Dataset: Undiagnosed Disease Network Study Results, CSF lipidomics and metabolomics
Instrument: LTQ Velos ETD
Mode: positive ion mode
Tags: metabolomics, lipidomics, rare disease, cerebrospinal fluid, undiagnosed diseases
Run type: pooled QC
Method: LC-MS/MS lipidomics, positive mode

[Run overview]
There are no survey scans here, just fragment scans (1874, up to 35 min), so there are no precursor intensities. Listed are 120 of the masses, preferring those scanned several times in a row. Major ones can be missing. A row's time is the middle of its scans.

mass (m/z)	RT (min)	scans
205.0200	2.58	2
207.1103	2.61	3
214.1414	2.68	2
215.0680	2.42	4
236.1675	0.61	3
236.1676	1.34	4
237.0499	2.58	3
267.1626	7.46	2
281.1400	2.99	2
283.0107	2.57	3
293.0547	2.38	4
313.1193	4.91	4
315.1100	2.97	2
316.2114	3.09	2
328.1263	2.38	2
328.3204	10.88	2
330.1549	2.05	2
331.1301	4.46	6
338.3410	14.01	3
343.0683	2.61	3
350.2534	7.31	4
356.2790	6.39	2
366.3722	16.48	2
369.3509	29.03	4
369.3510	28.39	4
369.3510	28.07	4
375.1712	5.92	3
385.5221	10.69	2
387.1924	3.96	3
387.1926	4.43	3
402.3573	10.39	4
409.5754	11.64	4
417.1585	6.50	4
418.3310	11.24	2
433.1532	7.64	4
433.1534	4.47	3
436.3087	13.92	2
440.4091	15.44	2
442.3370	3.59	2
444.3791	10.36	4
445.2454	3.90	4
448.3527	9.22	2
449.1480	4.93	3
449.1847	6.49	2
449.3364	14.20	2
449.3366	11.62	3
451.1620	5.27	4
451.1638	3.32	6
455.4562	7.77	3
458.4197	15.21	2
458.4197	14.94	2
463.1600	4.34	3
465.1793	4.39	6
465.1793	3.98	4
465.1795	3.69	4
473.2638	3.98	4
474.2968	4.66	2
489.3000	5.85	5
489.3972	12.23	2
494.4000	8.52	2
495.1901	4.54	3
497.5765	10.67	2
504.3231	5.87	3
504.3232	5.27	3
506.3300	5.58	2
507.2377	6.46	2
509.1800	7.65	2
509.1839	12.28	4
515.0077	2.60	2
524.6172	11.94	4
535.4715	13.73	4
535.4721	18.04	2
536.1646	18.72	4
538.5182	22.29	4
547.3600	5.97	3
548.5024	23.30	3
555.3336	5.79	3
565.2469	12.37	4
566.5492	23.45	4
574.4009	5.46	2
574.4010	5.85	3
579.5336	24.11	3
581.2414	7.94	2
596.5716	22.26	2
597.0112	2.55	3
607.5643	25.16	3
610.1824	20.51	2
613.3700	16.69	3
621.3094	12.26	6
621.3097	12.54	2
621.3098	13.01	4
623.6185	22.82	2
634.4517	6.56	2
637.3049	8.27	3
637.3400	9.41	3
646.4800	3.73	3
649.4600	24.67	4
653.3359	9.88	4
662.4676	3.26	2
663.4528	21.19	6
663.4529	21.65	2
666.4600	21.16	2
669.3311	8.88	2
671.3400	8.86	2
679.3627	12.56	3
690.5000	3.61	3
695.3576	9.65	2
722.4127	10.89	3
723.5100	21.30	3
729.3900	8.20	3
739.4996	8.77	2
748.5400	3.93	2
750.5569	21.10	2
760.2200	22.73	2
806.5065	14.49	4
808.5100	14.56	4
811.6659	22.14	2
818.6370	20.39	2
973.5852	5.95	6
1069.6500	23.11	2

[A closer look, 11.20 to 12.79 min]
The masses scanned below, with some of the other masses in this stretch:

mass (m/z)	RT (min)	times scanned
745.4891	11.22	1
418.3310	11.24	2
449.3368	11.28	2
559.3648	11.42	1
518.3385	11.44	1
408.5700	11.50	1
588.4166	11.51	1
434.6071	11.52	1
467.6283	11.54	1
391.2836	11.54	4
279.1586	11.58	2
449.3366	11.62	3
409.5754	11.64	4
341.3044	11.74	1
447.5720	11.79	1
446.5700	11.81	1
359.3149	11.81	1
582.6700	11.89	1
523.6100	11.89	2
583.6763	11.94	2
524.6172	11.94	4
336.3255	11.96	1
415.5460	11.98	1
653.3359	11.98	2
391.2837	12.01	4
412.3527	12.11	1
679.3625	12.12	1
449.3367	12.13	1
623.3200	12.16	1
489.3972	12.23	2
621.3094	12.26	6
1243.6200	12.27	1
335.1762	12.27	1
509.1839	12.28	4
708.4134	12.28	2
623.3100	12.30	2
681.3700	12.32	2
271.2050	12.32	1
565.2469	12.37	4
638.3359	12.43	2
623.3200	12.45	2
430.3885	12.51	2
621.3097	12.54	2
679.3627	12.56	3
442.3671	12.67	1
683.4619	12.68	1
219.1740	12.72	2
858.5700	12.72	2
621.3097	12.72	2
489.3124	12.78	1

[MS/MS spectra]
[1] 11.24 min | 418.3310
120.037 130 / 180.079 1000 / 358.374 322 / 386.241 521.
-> Best ion formula, uncertain: C26H44NO3+.

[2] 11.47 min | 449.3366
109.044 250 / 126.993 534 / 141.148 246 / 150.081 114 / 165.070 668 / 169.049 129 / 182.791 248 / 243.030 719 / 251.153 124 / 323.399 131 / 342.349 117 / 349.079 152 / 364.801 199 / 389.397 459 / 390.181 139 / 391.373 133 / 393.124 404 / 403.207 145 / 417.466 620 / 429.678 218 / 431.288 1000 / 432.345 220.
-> Best ion formula, uncertain: C26H45N2O4+. A better scan would help confirm this.

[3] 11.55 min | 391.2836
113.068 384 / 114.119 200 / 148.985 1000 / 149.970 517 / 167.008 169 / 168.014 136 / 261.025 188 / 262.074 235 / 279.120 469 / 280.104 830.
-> Best ion formula, uncertain: C24H39O4+. A better scan would help confirm this. Some main peaks are unassigned, so the spectrum may be mixed.

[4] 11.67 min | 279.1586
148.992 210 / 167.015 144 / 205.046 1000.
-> Composition C16H23O4+; not identified further. A better scan would help confirm this. Some main peaks are unassigned, so the spectrum may be mixed.

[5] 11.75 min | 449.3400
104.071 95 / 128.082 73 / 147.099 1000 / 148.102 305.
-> Best ion formula, uncertain: C26H45N2O4+. A better scan would help confirm this. Some main peaks are unassigned, so the spectrum may be mixed.

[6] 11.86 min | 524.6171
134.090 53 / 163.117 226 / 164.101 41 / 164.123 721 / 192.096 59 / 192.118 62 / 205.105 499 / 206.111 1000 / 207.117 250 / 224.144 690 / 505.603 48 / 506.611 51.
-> Likely inorganic or metal-containing ion. A better scan would help confirm this.

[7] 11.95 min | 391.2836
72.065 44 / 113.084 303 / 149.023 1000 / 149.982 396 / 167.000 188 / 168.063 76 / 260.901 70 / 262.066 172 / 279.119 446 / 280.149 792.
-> Likely formula C24H38O4 ([M+H]+, ion C24H39O4+). Some main peaks are unassigned, so the spectrum may be mixed.

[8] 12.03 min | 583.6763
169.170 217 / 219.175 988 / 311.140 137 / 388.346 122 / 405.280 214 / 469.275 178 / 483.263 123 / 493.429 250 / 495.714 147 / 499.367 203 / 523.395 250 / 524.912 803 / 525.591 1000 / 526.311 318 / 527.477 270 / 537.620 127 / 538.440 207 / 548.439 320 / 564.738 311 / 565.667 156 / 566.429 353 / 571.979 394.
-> Mass differences fit H2O to 565.667. Small ions: 169.170 C10H21N2+.

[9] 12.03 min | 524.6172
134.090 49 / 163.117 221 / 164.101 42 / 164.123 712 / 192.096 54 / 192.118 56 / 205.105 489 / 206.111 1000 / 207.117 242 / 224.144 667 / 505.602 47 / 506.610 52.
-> Likely inorganic or metal-containing ion. A better scan would help confirm this.

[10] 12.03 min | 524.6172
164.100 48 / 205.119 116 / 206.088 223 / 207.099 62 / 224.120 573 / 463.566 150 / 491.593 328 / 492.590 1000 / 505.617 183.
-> Likely inorganic or metal-containing ion.

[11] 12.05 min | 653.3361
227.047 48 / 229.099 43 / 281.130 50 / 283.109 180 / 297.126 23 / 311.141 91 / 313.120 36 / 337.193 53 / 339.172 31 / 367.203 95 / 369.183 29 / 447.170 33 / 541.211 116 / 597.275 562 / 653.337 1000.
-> Mass differences fit C4H8 to 597.275. Formula candidates: C43H45N2O4+, score 0.10.

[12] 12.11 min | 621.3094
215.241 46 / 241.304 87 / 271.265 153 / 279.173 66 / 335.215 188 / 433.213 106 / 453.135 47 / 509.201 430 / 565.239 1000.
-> Composition C33H51O7P2+; not identified further. A better scan would help confirm this. Some main peaks are unassigned, so the spectrum may be mixed.

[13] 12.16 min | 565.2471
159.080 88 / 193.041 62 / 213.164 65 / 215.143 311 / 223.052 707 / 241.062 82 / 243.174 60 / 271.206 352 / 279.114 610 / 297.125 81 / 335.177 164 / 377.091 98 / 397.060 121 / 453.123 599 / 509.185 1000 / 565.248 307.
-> Best ion formula, uncertain: C29H43O7P2+.
Assigned peaks:
  159.080 C11H11O+
  213.164 C16H21+
  215.143 C15H19O+
  223.052 C11H12O3P+
  241.062 C11H14O4P+
  243.174 C17H23O+
  271.206 C19H27O+
  297.125 C15H22O4P+
  377.091 C15H23O7P2+
  397.060 C17H19O7P2+
  453.123 C21H27O7P2+
  509.185 C25H35O7P2+
  565.248 C29H43O7P2+ precursor

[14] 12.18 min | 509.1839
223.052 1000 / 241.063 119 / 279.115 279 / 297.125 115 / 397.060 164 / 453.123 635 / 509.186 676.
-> Likely metal adduct ion.

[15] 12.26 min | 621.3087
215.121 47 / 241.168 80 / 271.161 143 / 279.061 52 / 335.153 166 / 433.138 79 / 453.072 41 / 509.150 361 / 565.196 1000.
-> Composition C33H51O7P2+; not identified further. A better scan would help confirm this. Some main peaks are unassigned, so the spectrum may be mixed.

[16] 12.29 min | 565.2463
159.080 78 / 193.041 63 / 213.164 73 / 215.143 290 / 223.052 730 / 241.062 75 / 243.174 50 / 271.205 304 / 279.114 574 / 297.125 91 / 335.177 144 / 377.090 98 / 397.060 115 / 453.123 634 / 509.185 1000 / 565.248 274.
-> Best ion formula, uncertain: C29H43O7P2+.
Assigned peaks:
  159.080 C11H11O+
  213.164 C16H21+
  215.143 C15H19O+
  241.062 C11H14O4P+
  243.174 C17H23O+
  271.205 C19H27O+
  297.125 C15H22O4P+
  377.090 C15H23O7P2+
  397.060 C17H19O7P2+
  453.123 C21H27O7P2+
  509.185 C25H35O7P2+
  565.248 C29H43O7P2+ precursor

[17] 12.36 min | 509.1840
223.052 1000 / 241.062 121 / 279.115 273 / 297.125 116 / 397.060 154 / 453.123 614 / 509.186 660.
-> Likely metal adduct ion.

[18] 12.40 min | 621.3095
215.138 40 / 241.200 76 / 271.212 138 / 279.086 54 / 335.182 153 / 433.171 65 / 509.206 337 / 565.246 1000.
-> Likely formula C33H50O7P2 ([M+H]+, ion C33H51O7P2+). Class: Benzene and substituted derivatives. A better scan would help confirm this.
Assigned peaks:
  335.182 C26H23+
  433.171 C23H31O4P2+
  565.246 C29H43O7P2+
Candidates for C33H50O7P2 [M+H]+, with the chance of each:
  29% CC(C)(C)c1ccc(OP2OCC3(CO2)COP(=O)(Oc2ccc(C(C)(C)C)cc2C(C)(C)C)OC3)c(C(C)(C)C)c1
  3% CC(C)(C)c1ccc(OP2(=O)OCC3(CO2)COP(=O)(c2ccc(C(C)(C)C)cc2C(C)(C)C)OC3)c(C(C)(C)C)c1 (in silico)
  68% none of these

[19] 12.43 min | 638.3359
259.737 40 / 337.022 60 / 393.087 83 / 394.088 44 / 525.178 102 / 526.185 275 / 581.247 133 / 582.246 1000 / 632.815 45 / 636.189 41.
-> Best ion formula, uncertain: C33H54NO7P2+. This ion alone may not settle the call. Some main peaks are unassigned, so the spectrum may be mixed.

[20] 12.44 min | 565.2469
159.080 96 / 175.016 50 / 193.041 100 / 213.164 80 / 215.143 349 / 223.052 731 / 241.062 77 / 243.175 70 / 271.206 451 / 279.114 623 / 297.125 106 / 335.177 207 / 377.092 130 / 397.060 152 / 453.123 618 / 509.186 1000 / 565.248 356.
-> Best ion formula, uncertain: C29H43O7P2+.
Assigned peaks:
  159.080 C11H11O+
  175.016 C6H8O4P+
  213.164 C16H21+
  215.143 C15H19O+
  223.052 C11H12O3P+
  241.062 C11H14O4P+
  243.175 C17H23O+
  271.206 C19H27O+
  297.125 C15H22O4P+
  377.092 C15H23O7P2+
  397.060 C17H19O7P2+
  453.123 C21H27O7P2+
  509.186 C25H35O7P2+
  565.248 C29H43O7P2+ precursor

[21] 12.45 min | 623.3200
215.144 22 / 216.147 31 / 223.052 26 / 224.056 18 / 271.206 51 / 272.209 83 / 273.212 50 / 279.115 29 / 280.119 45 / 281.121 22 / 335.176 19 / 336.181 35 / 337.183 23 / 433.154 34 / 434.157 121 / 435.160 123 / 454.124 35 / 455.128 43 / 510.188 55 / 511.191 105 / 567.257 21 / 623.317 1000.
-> Best ion formula, uncertain: C33H51O7P2+. What was isolated is the M+2 isotope of that ion.

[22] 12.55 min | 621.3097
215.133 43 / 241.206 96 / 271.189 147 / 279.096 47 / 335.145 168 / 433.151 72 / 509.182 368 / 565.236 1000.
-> Composition C33H51O7P2+; not identified further. A better scan would help confirm this.

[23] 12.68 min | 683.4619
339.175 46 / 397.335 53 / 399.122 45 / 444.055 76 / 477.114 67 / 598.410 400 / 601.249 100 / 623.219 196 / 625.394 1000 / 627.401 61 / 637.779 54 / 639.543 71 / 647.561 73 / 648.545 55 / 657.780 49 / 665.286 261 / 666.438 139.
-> Mass differences fit NH3 to 666.438. Formula candidates: C33H68N2O10P+, score 0.19; C40H63N2O7+, score 0.12.

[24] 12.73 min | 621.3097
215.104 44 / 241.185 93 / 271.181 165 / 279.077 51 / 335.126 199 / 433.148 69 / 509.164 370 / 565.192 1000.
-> Composition C33H51O7P2+; not identified further. A better scan would help confirm this. Some main peaks are unassigned, so the spectrum may be mixed.

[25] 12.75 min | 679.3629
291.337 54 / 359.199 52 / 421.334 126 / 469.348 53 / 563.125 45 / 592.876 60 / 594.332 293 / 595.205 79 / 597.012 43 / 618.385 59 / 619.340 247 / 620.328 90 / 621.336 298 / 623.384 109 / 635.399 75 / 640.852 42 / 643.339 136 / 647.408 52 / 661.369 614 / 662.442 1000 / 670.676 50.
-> Mass differences fit 2 H2O to 643.339, C2H4O2 to 619.340.

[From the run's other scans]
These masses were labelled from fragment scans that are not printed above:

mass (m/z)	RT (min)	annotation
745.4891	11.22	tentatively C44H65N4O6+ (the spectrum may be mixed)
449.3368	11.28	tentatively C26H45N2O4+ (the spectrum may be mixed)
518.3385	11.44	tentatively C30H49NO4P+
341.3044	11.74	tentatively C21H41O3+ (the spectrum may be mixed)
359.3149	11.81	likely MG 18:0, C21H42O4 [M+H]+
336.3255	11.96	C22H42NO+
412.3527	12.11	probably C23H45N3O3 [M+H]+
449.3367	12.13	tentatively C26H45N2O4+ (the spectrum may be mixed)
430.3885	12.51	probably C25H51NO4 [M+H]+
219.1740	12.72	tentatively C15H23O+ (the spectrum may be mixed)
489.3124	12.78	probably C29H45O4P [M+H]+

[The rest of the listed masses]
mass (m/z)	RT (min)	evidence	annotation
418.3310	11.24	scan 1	tentatively C26H44NO3+
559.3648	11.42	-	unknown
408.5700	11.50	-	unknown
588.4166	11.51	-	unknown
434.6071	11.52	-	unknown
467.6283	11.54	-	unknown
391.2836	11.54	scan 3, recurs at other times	tentatively C24H39O4+ (the spectrum may be mixed) (perhaps background, or a peak's tail)
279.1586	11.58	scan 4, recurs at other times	probably C16H23O4+ (the spectrum may be mixed) (perhaps background, or a peak's tail)
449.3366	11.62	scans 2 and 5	tentatively C26H45N2O4+
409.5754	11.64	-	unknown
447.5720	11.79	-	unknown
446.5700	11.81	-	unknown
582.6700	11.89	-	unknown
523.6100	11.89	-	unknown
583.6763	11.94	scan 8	unknown
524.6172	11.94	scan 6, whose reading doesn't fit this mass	unknown
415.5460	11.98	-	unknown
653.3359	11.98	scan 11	unknown
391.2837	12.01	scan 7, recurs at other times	probably C24H38O4 [M+H]+ (the spectrum may be mixed) (perhaps background, or a peak's tail)
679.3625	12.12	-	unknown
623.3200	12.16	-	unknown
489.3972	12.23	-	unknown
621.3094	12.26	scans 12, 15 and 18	probably C33H50O7P2 [M+H]+
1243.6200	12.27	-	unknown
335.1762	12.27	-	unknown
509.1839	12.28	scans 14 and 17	probably a metal adduct ion
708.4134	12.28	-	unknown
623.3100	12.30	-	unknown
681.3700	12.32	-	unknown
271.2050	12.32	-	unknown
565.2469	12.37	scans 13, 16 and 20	tentatively C29H43O7P2+
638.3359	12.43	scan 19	tentatively C33H54NO7P2+ (the spectrum may be mixed)
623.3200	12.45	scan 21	perhaps an isotope peak of C33H51O7P2+
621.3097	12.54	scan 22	probably C33H51O7P2+
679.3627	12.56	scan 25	unknown
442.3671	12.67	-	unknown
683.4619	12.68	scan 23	unknown
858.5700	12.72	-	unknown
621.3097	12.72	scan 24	probably C33H51O7P2+ (the spectrum may be mixed)